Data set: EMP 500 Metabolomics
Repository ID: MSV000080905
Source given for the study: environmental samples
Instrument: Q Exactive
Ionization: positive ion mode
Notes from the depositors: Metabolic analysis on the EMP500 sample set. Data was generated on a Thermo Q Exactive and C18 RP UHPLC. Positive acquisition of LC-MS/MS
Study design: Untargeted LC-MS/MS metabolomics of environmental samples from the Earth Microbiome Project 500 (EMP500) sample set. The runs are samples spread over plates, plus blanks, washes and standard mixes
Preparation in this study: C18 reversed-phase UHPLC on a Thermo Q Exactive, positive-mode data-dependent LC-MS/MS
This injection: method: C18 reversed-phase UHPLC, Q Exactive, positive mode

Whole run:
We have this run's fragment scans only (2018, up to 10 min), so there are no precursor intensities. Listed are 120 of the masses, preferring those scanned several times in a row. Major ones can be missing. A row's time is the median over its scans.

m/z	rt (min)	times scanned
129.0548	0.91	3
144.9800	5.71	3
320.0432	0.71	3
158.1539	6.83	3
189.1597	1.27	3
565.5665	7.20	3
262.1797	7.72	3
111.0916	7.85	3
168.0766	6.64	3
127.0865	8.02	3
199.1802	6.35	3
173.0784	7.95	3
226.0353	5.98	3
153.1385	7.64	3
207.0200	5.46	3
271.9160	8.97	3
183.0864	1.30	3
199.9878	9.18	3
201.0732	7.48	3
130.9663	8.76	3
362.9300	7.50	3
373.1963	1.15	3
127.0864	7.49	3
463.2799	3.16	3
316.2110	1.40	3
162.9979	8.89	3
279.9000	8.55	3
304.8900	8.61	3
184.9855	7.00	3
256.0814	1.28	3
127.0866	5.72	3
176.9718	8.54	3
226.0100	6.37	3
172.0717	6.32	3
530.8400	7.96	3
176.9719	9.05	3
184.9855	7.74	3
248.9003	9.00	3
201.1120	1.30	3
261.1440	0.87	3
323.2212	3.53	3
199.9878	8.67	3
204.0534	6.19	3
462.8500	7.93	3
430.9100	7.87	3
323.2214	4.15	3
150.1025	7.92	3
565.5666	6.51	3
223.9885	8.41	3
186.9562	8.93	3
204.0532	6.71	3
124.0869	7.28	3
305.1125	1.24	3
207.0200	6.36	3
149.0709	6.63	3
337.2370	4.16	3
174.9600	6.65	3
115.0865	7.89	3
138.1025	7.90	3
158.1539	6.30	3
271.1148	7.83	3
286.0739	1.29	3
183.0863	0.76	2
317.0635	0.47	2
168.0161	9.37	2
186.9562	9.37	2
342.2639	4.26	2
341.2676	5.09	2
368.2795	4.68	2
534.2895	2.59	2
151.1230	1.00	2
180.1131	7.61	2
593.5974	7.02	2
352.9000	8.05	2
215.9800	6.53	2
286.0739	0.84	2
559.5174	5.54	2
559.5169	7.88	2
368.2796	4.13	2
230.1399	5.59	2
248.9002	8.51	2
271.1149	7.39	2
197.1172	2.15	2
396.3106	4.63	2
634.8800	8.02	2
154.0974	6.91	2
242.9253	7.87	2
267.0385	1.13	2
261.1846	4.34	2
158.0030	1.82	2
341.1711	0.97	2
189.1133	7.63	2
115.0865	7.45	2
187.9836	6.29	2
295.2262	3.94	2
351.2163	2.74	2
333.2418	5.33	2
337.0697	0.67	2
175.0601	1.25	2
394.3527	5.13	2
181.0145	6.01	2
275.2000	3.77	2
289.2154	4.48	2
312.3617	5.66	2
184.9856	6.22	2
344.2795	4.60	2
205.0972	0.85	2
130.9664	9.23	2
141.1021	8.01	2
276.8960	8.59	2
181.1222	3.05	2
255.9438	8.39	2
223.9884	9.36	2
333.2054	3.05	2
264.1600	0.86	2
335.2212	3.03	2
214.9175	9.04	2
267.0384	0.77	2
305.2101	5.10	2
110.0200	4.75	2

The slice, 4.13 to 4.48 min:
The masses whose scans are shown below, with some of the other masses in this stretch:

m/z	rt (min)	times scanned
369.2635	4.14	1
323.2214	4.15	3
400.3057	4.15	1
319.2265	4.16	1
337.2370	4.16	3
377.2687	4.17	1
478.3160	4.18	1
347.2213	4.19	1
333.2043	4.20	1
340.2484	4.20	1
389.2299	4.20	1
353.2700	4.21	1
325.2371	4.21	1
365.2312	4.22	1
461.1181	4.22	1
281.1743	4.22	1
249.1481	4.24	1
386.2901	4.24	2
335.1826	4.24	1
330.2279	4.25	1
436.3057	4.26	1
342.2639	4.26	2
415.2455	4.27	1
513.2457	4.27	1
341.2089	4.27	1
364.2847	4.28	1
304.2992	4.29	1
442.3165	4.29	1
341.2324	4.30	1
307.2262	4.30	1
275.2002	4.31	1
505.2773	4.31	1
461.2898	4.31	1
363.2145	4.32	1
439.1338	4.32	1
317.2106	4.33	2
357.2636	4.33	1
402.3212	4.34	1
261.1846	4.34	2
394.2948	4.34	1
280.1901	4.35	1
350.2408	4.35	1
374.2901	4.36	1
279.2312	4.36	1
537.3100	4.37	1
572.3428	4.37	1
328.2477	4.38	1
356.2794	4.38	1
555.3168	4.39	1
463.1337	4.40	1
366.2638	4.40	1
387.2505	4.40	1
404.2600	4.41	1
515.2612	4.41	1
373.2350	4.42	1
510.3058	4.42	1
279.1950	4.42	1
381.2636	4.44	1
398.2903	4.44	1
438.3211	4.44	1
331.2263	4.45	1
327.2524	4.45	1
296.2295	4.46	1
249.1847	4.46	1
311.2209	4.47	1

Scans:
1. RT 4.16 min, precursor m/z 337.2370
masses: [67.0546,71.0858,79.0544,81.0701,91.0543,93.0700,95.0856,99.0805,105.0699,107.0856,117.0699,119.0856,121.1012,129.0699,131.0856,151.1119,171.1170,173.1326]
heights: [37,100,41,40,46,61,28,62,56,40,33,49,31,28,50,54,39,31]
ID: Ion formula C20H33O4+; adduct and structure open. Estimated probability 1.00.
Peak formulas, by exact mass: 173.1326 C13H17+; 171.1170 C13H15+; 151.1119 C10H15O+; 131.0856 C10H11+; 129.0699 C10H9+; 121.1012 C9H13+; 119.0856 C9H11+; 117.0699 C9H9+; 107.0856 C8H11+; 105.0699 C8H9+; 99.0805 C6H11O+; 95.0856 C7H11+; 93.0700 C7H9+; 91.0543 C7H7+; 81.0701 C6H9+; 79.0544 C6H7+; 71.0858 C5H11+; 67.0546 C5H7+

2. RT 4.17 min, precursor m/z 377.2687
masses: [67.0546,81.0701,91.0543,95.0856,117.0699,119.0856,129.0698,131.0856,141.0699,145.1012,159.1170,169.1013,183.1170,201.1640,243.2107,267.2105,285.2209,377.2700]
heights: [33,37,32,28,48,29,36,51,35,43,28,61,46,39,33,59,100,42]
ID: Ion formula C23H37O4+; adduct and structure open. Estimated probability 0.99.
Peak formulas, by exact mass: 377.2700 C23H37O4+ precursor; 285.2209 C20H29O+; 267.2105 C20H27+; 243.2107 C18H27+; 201.1640 C15H21+; 183.1170 C14H15+; 169.1013 C13H13+; 159.1170 C12H15+; 145.1012 C11H13+; 141.0699 C11H9+; 131.0856 C10H11+; 129.0698 C10H9+; 119.0856 C9H11+; 117.0699 C9H9+; 95.0856 C7H11+; 91.0543 C7H7+; 81.0701 C6H9+; 67.0546 C5H7+

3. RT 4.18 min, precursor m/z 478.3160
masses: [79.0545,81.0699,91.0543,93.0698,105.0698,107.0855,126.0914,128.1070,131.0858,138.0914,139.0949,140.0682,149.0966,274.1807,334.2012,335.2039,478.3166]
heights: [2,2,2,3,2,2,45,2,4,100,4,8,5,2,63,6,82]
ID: Ion formula C27H44NO6+; adduct and structure open. A better scan would help confirm this. Estimated probability 0.91.
Peak formulas, by exact mass: 478.3166 C27H44NO6+ precursor; 334.2012 C19H28NO4+; 149.0966 C10H13O+; 131.0858 C10H11+

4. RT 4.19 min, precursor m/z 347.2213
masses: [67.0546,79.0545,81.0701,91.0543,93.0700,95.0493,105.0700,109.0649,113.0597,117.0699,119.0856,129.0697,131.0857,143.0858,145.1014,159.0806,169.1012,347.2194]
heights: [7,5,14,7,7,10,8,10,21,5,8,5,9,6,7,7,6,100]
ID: Level 4: C21H30O4 | [M+H]+.
Peak formulas, by exact mass: 347.2194 C21H31O4+ precursor; 169.1012 C13H13+; 159.0806 C11H11O+; 145.1014 C11H13+; 143.0858 C11H11+; 131.0857 C10H11+; 129.0697 C10H9+; 119.0856 C9H11+; 117.0699 C9H9+; 113.0597 C6H9O2+; 109.0649 C7H9O+; 105.0700 C8H9+; 95.0493 C6H7O+; 93.0700 C7H9+; 91.0543 C7H7+; 81.0701 C6H9+; 79.0545 C6H7+; 67.0546 C5H7+

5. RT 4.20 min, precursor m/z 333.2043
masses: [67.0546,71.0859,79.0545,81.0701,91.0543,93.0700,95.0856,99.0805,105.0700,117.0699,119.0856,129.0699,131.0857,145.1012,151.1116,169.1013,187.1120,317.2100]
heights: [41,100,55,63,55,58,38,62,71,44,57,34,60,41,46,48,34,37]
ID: Ion formula C20H29O4+; adduct and structure open. Estimated probability 0.99.
Peak formulas, by exact mass: 187.1120 C13H15O+; 169.1013 C13H13+; 151.1116 C10H15O+; 145.1012 C11H13+; 131.0857 C10H11+; 129.0699 C10H9+; 119.0856 C9H11+; 117.0699 C9H9+; 105.0700 C8H9+; 99.0805 C6H11O+; 95.0856 C7H11+; 93.0700 C7H9+; 91.0543 C7H7+; 81.0701 C6H9+; 79.0545 C6H7+; 71.0859 C5H11+; 67.0546 C5H7+

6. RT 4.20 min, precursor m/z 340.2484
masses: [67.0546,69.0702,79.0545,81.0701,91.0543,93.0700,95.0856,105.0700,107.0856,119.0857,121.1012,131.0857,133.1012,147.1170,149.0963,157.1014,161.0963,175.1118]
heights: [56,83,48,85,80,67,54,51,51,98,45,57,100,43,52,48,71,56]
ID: Likely formula C19H30O4 ([M+NH4]+, ion C19H34NO4+). Estimated probability 0.97.
Peak formulas, by exact mass: 175.1118 C12H15O+; 161.0963 C11H13O+; 157.1014 C12H13+; 149.0963 C10H13O+; 147.1170 C11H15+; 133.1012 C10H13+; 131.0857 C10H11+; 121.1012 C9H13+; 119.0857 C9H11+; 107.0856 C8H11+; 105.0700 C8H9+; 95.0856 C7H11+; 93.0700 C7H9+; 91.0543 C7H7+; 81.0701 C6H9+; 79.0545 C6H7+; 69.0702 C5H9+; 67.0546 C5H7+

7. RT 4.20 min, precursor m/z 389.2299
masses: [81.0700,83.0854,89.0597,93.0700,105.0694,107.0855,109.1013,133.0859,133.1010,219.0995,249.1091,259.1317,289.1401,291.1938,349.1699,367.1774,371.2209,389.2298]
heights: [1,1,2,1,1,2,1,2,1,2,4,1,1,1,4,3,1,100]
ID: Likely formula C21H34O5 ([M+Na]+, ion C21H34NaO5+). A better scan would help confirm this. Estimated probability 0.87.
Peak formulas, by exact mass: 389.2298 C21H34NaO5+ precursor; 371.2209 C21H32NaO4+; 291.1938 C16H28NaO3+; 289.1401 C15H22NaO4+; 259.1317 C14H20NaO3+; 249.1091 C12H18NaO4+; 219.0995 C11H16NaO3+; 133.1010 C10H13+; 109.1013 C8H13+; 107.0855 C8H11+; 105.0694 C8H9+; 93.0700 C7H9+; 83.0854 C6H11+; 81.0700 C6H9+

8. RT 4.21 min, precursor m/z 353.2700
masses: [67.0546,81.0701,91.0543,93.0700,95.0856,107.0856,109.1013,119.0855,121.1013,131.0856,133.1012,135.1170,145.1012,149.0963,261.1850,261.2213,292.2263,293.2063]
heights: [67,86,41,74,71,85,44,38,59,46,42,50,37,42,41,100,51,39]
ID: A weak lead: MG 18:3, C21H36O4, [M+H]+. Estimated probability 0.64.
Peak formulas, by exact mass: 261.2213 C18H29O+; 149.0963 C10H13O+; 145.1012 C11H13+; 135.1170 C10H15+; 133.1012 C10H13+; 131.0856 C10H11+; 121.1013 C9H13+; 119.0855 C9H11+; 109.1013 C8H13+; 107.0856 C8H11+; 95.0856 C7H11+; 93.0700 C7H9+; 91.0543 C7H7+; 81.0701 C6H9+; 67.0546 C5H7+

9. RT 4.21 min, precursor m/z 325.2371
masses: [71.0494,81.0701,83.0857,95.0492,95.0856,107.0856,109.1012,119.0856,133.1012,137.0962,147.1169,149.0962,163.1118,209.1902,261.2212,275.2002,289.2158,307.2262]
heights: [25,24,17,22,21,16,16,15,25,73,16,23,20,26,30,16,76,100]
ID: Likely formula C19H32O4 ([M+H]+, ion C19H33O4+). Estimated probability 0.81.
Peak formulas, by exact mass: 307.2262 C19H31O3+; 289.2158 C19H29O2+; 275.2002 C18H27O2+; 261.2212 C18H29O+; 209.1902 C14H25O+; 163.1118 C11H15O+; 149.0962 C10H13O+; 147.1169 C11H15+; 137.0962 C9H13O+; 133.1012 C10H13+; 119.0856 C9H11+; 109.1012 C8H13+; 107.0856 C8H11+; 95.0856 C7H11+; 95.0492 C6H7O+; 83.0857 C6H11+; 81.0701 C6H9+; 71.0494 C4H7O+

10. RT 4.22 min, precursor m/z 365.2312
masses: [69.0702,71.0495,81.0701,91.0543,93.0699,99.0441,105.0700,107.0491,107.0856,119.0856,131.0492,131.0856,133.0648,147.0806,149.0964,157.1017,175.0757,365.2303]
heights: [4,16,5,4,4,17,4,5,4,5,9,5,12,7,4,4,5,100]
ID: Ion formula C21H33O5+; adduct and structure open. This ion alone may not settle the call. Estimated probability 0.96.
Peak formulas, by exact mass: 365.2303 C21H33O5+ precursor; 175.0757 C11H11O2+; 157.1017 C12H13+; 149.0964 C10H13O+; 147.0806 C10H11O+; 133.0648 C9H9O+; 131.0856 C10H11+; 131.0492 C9H7O+; 119.0856 C9H11+; 107.0856 C8H11+; 107.0491 C7H7O+; 105.0700 C8H9+; 99.0441 C5H7O2+; 93.0699 C7H9+; 91.0543 C7H7+; 81.0701 C6H9+; 71.0495 C4H7O+; 69.0702 C5H9+

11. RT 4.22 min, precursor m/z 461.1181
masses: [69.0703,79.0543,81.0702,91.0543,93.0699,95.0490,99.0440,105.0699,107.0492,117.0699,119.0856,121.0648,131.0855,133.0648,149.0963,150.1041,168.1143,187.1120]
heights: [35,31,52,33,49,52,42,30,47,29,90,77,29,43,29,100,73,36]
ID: Low-mass fragments fit 149.0963 C10H13O+, 131.0855 C10H11+, 119.0856 C9H11+, 117.0699 C9H9+, 105.0699 C8H9+, 93.0699 C7H9+, 91.0543 C7H7+, 81.0702 C6H9+, 79.0543 C6H7+, 69.0703 C5H9+. Commonly read as 91.0543 (benzyl or tropylium), though other structures fit. Candidate ion formulas, none certain: C21H21N2O10+ 0.25. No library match.

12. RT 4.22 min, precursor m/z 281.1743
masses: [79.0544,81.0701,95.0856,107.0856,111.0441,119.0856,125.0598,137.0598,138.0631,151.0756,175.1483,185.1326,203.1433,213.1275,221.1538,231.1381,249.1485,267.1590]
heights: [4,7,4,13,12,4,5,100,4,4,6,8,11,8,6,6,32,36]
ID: Likely formula C16H24O4 ([M+H]+, ion C16H25O4+). Estimated probability 0.86.
Peak formulas, by exact mass: 267.1590 C15H23O4+; 249.1485 C15H21O3+; 231.1381 C15H19O2+; 221.1538 C14H21O2+; 213.1275 C15H17O+; 203.1433 C14H19O+; 185.1326 C14H17+; 175.1483 C13H19+; 137.0598 C8H9O2+; 125.0598 C7H9O2+; 111.0441 C6H7O2+; 107.0856 C8H11+; 95.0856 C7H11+; 81.0701 C6H9+

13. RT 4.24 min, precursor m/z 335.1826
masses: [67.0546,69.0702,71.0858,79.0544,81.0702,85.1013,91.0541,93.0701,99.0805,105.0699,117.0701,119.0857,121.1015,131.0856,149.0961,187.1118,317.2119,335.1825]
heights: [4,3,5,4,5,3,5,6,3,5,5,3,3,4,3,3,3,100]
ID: Likely formula C17H28O5 ([M+Na]+, ion C17H28NaO5+). This ion alone may not settle the call. Estimated probability 0.86.
Peak formulas, by exact mass: 335.1825 C17H28NaO5+ precursor; 149.0961 C10H13O+; 131.0856 C10H11+; 121.1015 C9H13+; 119.0857 C9H11+; 117.0701 C9H9+; 105.0699 C8H9+; 99.0805 C6H11O+; 93.0701 C7H9+; 91.0541 C7H7+; 85.1013 C6H13+; 81.0702 C6H9+; 79.0544 C6H7+; 71.0858 C5H11+; 69.0702 C5H9+; 67.0546 C5H7+

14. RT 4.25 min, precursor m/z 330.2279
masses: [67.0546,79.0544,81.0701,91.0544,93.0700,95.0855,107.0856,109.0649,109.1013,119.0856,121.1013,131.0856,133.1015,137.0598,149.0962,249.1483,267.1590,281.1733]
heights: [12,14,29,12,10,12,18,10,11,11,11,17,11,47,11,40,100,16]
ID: Elutes with scan 13, and the two masses fit one molecule, C17H28O5, as [M+Na]+ there and [M+NH4]+ here. So this ion is probably C17H32NO5+.
Peak formulas, by exact mass: 281.1733 C16H25O4+; 267.1590 C15H23O4+; 249.1483 C15H21O3+; 149.0962 C10H13O+; 137.0598 C8H9O2+; 133.1015 C10H13+; 131.0856 C10H11+; 121.1013 C9H13+; 119.0856 C9H11+; 109.1013 C8H13+; 109.0649 C7H9O+; 107.0856 C8H11+; 95.0855 C7H11+; 93.0700 C7H9+; 91.0544 C7H7+; 81.0701 C6H9+; 79.0544 C6H7+; 67.0546 C5H7+

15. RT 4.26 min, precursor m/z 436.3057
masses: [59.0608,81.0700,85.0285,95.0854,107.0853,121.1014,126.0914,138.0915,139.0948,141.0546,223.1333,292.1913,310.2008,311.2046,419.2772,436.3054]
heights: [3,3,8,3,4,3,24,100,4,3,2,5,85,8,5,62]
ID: Ion formula probably C25H42NO5+. Estimated probability 0.72.
Peak formulas, by exact mass: 436.3054 C25H42NO5+ precursor; 419.2772 C25H39O5+; 310.2008 C17H28NO4+; 292.1913 C17H26NO3+; 138.0915 C8H12NO+; 126.0914 C7H12NO+; 85.0285 C4H5O2+

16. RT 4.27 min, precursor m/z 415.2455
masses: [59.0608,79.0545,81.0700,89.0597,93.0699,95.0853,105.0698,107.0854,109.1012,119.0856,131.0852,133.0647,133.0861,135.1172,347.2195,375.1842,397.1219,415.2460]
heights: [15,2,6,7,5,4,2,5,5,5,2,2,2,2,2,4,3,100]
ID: Likely formula C23H36O5 ([M+Na]+, ion C23H36NaO5+). A better scan would help confirm this. Estimated probability 0.78.
Peak formulas, by exact mass: 415.2460 C23H36NaO5+ precursor; 347.2195 C19H32NaO4+; 135.1172 C10H15+; 133.0647 C9H9O+; 131.0852 C10H11+; 119.0856 C9H11+; 109.1012 C8H13+; 107.0854 C8H11+; 105.0698 C8H9+; 95.0853 C7H11+; 93.0699 C7H9+; 81.0700 C6H9+; 79.0545 C6H7+

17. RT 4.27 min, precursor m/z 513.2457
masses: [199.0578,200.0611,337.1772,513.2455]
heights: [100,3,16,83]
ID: Ion formula probably C27H38NaO8+. Estimated probability 0.62.
Peak formulas, by exact mass: 513.2455 C27H38NaO8+ precursor; 337.1772 C20H26NaO3+; 199.0578 C7H12NaO5+

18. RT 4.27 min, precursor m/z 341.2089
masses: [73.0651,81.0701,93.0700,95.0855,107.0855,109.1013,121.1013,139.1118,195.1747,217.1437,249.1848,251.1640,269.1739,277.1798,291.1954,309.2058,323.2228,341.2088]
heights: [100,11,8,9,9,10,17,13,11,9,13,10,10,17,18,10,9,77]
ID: Candidate ion formulas, none certain: C22H29O3+ 0.61; C20H30NaO3+ 0.23. Under C22H29O3+: assigned product ions: 291.1954 C18H27O3+, 277.1798 C17H25O3+, 251.1640 C15H23O3+, 249.1848 C16H25O2+, 195.1747 C13H23O+, 139.1118 C9H15O+, 121.1013 C9H13+, 109.1013 C8H13+, 107.0855 C8H11+, 95.0855 C7H11+, 93.0700 C7H9+, 81.0701 C6H9+, 73.0651 C4H9O+. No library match.

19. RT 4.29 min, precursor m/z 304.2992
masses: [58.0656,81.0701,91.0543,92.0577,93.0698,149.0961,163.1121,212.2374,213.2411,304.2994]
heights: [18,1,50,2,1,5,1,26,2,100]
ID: Tentatively Benzododecinium, CCCCCCCCCCCC[N+](C)(C)Cc1ccccc1 or a related isomer (C21H38N, [M]+). Estimated probability 0.69.
Peak formulas, by exact mass: 304.2994 C21H38N+ precursor; 212.2374 C14H30N+; 91.0543 C7H7+; 58.0656 C3H8N+

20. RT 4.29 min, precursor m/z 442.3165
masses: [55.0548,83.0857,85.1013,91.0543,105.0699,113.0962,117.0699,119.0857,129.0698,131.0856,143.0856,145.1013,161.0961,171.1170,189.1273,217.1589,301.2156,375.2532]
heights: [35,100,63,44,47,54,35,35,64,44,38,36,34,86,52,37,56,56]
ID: Candidate ion formulas, none certain: C24H44NO6+ 0.77. Under C24H44NO6+: fragments: 375.2532 C23H35O4+, 217.1589 C15H21O+, 189.1273 C13H17O+, 171.1170 C13H15+, 161.0961 C11H13O+, 145.1013 C11H13+, 143.0856 C11H11+, 131.0856 C10H11+, 129.0698 C10H9+, 119.0857 C9H11+, 117.0699 C9H9+, 113.0962 C7H13O+, 105.0699 C8H9+, 91.0543 C7H7+, 85.1013 C6H13+, 83.0857 C6H11+, 55.0548 C4H7+. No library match.

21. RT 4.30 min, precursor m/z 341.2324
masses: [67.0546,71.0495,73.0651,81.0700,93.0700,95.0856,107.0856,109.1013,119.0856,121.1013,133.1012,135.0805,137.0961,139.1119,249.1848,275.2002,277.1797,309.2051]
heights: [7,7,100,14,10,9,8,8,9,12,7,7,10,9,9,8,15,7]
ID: Ion formula C19H33O5+; adduct and structure open. This ion alone may not settle the call. Estimated probability 0.96.
Peak formulas, by exact mass: 309.2051 C18H29O4+; 277.1797 C17H25O3+; 275.2002 C18H27O2+; 249.1848 C16H25O2+; 139.1119 C9H15O+; 137.0961 C9H13O+; 135.0805 C9H11O+; 133.1012 C10H13+; 121.1013 C9H13+; 119.0856 C9H11+; 109.1013 C8H13+; 107.0856 C8H11+; 95.0856 C7H11+; 93.0700 C7H9+; 81.0700 C6H9+; 73.0651 C4H9O+; 71.0495 C4H7O+; 67.0546 C5H7+

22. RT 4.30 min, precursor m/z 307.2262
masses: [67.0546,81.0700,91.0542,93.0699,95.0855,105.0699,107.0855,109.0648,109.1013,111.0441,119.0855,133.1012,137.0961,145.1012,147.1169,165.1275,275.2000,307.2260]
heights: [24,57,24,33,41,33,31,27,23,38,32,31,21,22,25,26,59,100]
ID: Ion formula C19H31O3+; adduct and structure open. Estimated probability 1.00.
Peak formulas, by exact mass: 307.2260 C19H31O3+ precursor; 275.2000 C18H27O2+; 165.1275 C11H17O+; 147.1169 C11H15+; 145.1012 C11H13+; 137.0961 C9H13O+; 133.1012 C10H13+; 119.0855 C9H11+; 111.0441 C6H7O2+; 109.1013 C8H13+; 109.0648 C7H9O+; 107.0855 C8H11+; 105.0699 C8H9+; 95.0855 C7H11+; 93.0699 C7H9+; 91.0542 C7H7+; 81.0700 C6H9+; 67.0546 C5H7+

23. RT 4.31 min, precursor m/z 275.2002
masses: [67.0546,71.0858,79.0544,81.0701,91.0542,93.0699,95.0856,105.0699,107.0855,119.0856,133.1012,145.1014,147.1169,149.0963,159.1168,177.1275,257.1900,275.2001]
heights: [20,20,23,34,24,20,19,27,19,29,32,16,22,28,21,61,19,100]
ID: Ion formula C18H27O2+; adduct and structure open. Estimated probability 1.00. Class: Fatty Acyls.
Peak formulas, by exact mass: 275.2001 C18H27O2+ precursor; 257.1900 C18H25O+; 177.1275 C12H17O+; 159.1168 C12H15+; 149.0963 C10H13O+; 147.1169 C11H15+; 145.1014 C11H13+; 133.1012 C10H13+; 119.0856 C9H11+; 107.0855 C8H11+; 105.0699 C8H9+; 95.0856 C7H11+; 93.0699 C7H9+; 91.0542 C7H7+; 81.0701 C6H9+; 79.0544 C6H7+; 71.0858 C5H11+; 67.0546 C5H7+

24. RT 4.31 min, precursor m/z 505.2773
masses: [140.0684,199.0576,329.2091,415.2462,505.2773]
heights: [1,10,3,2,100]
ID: Likely formula C26H42O8 ([M+Na]+, ion C26H42NaO8+). Estimated probability 0.98.
Peak formulas, by exact mass: 505.2773 C26H42NaO8+ precursor; 329.2091 C19H30NaO3+; 199.0576 C7H12NaO5+

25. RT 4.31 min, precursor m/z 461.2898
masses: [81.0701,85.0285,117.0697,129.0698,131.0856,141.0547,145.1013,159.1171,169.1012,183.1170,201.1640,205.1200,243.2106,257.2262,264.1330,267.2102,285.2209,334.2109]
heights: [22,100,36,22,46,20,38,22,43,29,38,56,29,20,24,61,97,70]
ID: Ion formula C27H41O6+; adduct and structure open. Estimated probability 0.99.
Peak formulas, by exact mass: 285.2209 C20H29O+; 267.2102 C20H27+; 257.2262 C19H29+; 243.2106 C18H27+; 201.1640 C15H21+; 183.1170 C14H15+; 169.1012 C13H13+; 159.1171 C12H15+; 145.1013 C11H13+; 141.0547 C7H9O3+; 131.0856 C10H11+; 129.0698 C10H9+; 117.0697 C9H9+; 85.0285 C4H5O2+; 81.0701 C6H9+

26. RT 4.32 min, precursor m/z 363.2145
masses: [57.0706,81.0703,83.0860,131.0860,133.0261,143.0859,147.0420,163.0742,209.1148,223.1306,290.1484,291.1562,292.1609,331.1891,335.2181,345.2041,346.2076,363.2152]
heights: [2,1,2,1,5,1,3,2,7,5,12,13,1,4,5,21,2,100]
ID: Likely formula C19H32O5 ([M+Na]+, ion C19H32NaO5+). A better scan would help confirm this. Estimated probability 0.89.
Peak formulas, by exact mass: 363.2152 C19H32NaO5+ precursor; 345.2041 C19H30NaO4+; 335.2181 C18H32NaO4+; 331.1891 C18H28NaO4+; 291.1562 C15H24NaO4+; 290.1484 C15H23NaO4+•; 223.1306 C11H20NaO3+; 209.1148 C10H18NaO3+; 147.0420 C7H8NaO2+; 133.0261 C6H6NaO2+; 83.0860 C6H11+; 57.0706 C4H9+

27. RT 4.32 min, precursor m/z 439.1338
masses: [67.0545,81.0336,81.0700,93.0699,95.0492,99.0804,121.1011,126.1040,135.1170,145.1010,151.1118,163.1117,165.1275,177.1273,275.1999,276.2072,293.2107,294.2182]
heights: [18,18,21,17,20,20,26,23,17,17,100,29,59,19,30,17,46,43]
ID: Low-mass fragments fit 145.1010 C11H13+, 135.1170 C10H15+, 121.1011 C9H13+, 93.0699 C7H9+, 81.0700 C6H9+, 81.0336 C5H5O+, 67.0545 C5H7+. No confident formula. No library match.

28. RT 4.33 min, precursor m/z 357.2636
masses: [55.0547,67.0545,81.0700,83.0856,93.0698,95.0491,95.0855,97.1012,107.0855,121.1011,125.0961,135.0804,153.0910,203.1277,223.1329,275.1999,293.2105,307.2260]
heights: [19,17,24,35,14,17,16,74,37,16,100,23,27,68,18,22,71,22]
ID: Likely formula C20H36O5 ([M+H]+, ion C20H37O5+). Estimated probability 0.95.
Peak formulas, by exact mass: 307.2260 C19H31O3+; 293.2105 C18H29O3+; 275.1999 C18H27O2+; 203.1277 C10H19O4+; 153.0910 C9H13O2+; 135.0804 C9H11O+; 125.0961 C8H13O+; 121.1011 C9H13+; 107.0855 C8H11+; 97.1012 C7H13+; 95.0855 C7H11+; 95.0491 C6H7O+; 93.0698 C7H9+; 83.0856 C6H11+; 81.0700 C6H9+; 67.0545 C5H7+; 55.0547 C4H7+

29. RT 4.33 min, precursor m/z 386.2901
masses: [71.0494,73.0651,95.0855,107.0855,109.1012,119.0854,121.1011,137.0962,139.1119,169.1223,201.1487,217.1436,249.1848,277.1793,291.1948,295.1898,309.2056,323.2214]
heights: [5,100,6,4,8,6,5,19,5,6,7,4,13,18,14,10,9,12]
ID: Ion formula probably C21H40NO5+. Estimated probability 0.76.
Peak formulas, by exact mass: 323.2214 C19H31O4+; 309.2056 C18H29O4+; 291.1948 C18H27O3+; 201.1487 C11H21O3+; 169.1223 C10H17O2+; 139.1119 C9H15O+; 137.0962 C9H13O+; 121.1011 C9H13+; 119.0854 C9H11+; 109.1012 C8H13+; 107.0855 C8H11+; 95.0855 C7H11+; 73.0651 C4H9O+; 71.0494 C4H7O+

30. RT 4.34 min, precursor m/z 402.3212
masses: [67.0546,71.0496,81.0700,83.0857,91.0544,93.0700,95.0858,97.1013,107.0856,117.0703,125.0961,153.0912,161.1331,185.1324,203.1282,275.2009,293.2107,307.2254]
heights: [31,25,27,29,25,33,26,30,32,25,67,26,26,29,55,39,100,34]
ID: Ion formula probably C22H44NO5+. Estimated probability 0.51.
Peak formulas, by exact mass: 307.2254 C19H31O3+; 203.1282 C10H19O4+; 185.1324 C14H17+; 161.1331 C12H17+; 153.0912 C9H13O2+; 125.0961 C8H13O+; 117.0703 C9H9+; 107.0856 C8H11+; 97.1013 C7H13+; 95.0858 C7H11+; 93.0700 C7H9+; 91.0544 C7H7+; 83.0857 C6H11+; 81.0700 C6H9+; 71.0496 C4H7O+; 67.0546 C5H7+

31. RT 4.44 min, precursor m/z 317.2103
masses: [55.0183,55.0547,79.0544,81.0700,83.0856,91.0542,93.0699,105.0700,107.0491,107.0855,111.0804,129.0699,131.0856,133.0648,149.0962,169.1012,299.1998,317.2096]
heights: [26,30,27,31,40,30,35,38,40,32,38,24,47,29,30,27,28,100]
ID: Ion formula probably C18H30NaO3+. This ion alone may not settle the call. Estimated probability 0.88.
Peak formulas, by exact mass: 317.2096 C18H30NaO3+ precursor; 299.1998 C18H28NaO2+; 169.1012 C13H13+; 149.0962 C10H13O+; 133.0648 C9H9O+; 131.0856 C10H11+; 129.0699 C10H9+; 111.0804 C7H11O+; 107.0855 C8H11+; 107.0491 C7H7O+; 105.0700 C8H9+; 93.0699 C7H9+; 91.0542 C7H7+; 83.0856 C6H11+; 81.0700 C6H9+; 79.0544 C6H7+; 55.0547 C4H7+; 55.0183 C3H3O+

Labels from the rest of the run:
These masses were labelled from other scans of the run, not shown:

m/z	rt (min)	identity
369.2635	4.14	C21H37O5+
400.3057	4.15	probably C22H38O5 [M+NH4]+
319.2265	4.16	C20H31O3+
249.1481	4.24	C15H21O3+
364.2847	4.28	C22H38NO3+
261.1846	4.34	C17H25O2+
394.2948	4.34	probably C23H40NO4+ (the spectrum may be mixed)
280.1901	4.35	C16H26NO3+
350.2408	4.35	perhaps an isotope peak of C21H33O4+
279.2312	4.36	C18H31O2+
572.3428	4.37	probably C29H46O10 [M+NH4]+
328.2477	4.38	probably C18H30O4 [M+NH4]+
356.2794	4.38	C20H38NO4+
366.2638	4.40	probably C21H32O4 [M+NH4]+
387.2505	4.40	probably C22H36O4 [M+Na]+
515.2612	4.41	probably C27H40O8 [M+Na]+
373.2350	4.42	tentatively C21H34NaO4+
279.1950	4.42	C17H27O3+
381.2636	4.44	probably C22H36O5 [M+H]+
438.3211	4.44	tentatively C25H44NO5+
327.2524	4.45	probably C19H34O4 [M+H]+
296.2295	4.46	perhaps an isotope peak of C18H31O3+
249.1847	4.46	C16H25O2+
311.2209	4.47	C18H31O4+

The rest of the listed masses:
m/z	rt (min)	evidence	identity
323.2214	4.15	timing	probably [M+H]+ of the molecule that gives 340.2484 (C19H30O4)
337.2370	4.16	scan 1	C20H33O4+
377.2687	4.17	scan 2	C23H37O4+
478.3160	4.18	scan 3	probably C27H44NO6+
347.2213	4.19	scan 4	probably C21H30O4 [M+H]+
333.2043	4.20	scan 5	C20H29O4+
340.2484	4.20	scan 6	probably C19H30O4 [M+NH4]+
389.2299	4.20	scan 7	probably C21H34O5 [M+Na]+
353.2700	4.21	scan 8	tentatively MG 18:3, C21H36O4 [M+H]+
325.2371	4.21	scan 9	probably C19H32O4 [M+H]+
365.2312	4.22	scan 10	probably C21H33O5+
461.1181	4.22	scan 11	unlabelled
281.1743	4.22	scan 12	probably C16H24O4 [M+H]+
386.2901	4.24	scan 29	tentatively C21H40NO5+
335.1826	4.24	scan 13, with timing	probably [M+Na]+ of the molecule that gives 330.2279 (C17H28O5)
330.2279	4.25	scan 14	probably C17H28O5 [M+NH4]+
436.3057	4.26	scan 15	tentatively C25H42NO5+
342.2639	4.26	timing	probably [M+NH4]+ of the molecule that gives 325.2371 (C19H32O4)
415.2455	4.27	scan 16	probably C23H36O5 [M+Na]+
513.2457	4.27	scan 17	tentatively C27H38NaO8+
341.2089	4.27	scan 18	unlabelled
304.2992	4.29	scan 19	tentatively Benzododecinium or an isomer, C21H38N [M]+, usually a lab contaminant
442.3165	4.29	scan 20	unlabelled
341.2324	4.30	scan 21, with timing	probably [M+H]+ of the molecule that gives 363.2145 (C19H32O5)
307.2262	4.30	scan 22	C19H31O3+
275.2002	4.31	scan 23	C18H27O2+
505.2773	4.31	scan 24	probably C26H42O8 [M+Na]+
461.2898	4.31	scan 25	C27H41O6+
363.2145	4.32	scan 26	probably C19H32O5 [M+Na]+
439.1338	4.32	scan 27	unlabelled
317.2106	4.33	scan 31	tentatively C18H30NaO3+
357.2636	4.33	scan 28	probably C20H36O5 [M+H]+
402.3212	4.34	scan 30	tentatively C22H44NO5+
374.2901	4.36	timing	probably [M+NH4]+ of the molecule that gives 357.2636 (C20H36O5)
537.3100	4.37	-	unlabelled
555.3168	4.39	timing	probably [M+H]+ of the molecule that gives 572.3428 (C29H46O10)
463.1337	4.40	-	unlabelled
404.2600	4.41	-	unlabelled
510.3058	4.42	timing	probably [M+NH4]+ of the molecule that gives 515.2612 (C27H40O8)
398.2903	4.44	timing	probably [M+NH4]+ of the molecule that gives 381.2636 (C22H36O5)
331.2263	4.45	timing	probably [M+H-H2O]+ of the molecule that gives 366.2638 (C21H32O4)

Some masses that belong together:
- At 4.20 min, 2 masses probably come from one molecule, C19H30O4: 340.2484 [M+NH4]+ and 323.2214 [M+H]+.
- At 4.21 min, 2 masses probably come from one molecule, C19H32O4: 325.2371 [M+H]+ and 342.2639 [M+NH4]+.
- At 4.25 min, 2 masses probably come from one molecule, C17H28O5: 330.2279 [M+NH4]+ and 335.1826 [M+Na]+.
- At 4.32 min, 2 masses probably come from one molecule, C19H32O5: 363.2145 [M+Na]+ and 341.2324 [M+H]+.
- At 4.33 min, 2 masses probably come from one molecule, C20H36O5: 357.2636 [M+H]+ and 374.2901 [M+NH4]+.
- At 4.37 min, 2 masses probably come from one molecule, C29H46O10: 572.3428 [M+NH4]+ and 555.3168 [M+H]+.
- At 4.40 min, 2 masses probably come from one molecule, C21H32O4: 366.2638 [M+NH4]+ and 331.2263 [M+H-H2O]+.
- At 4.41 min, 2 masses probably come from one molecule, C27H40O8: 515.2612 [M+Na]+ and 510.3058 [M+NH4]+.
- At 4.44 min, 2 masses probably come from one molecule, C22H36O5: 381.2636 [M+H]+ and 398.2903 [M+NH4]+.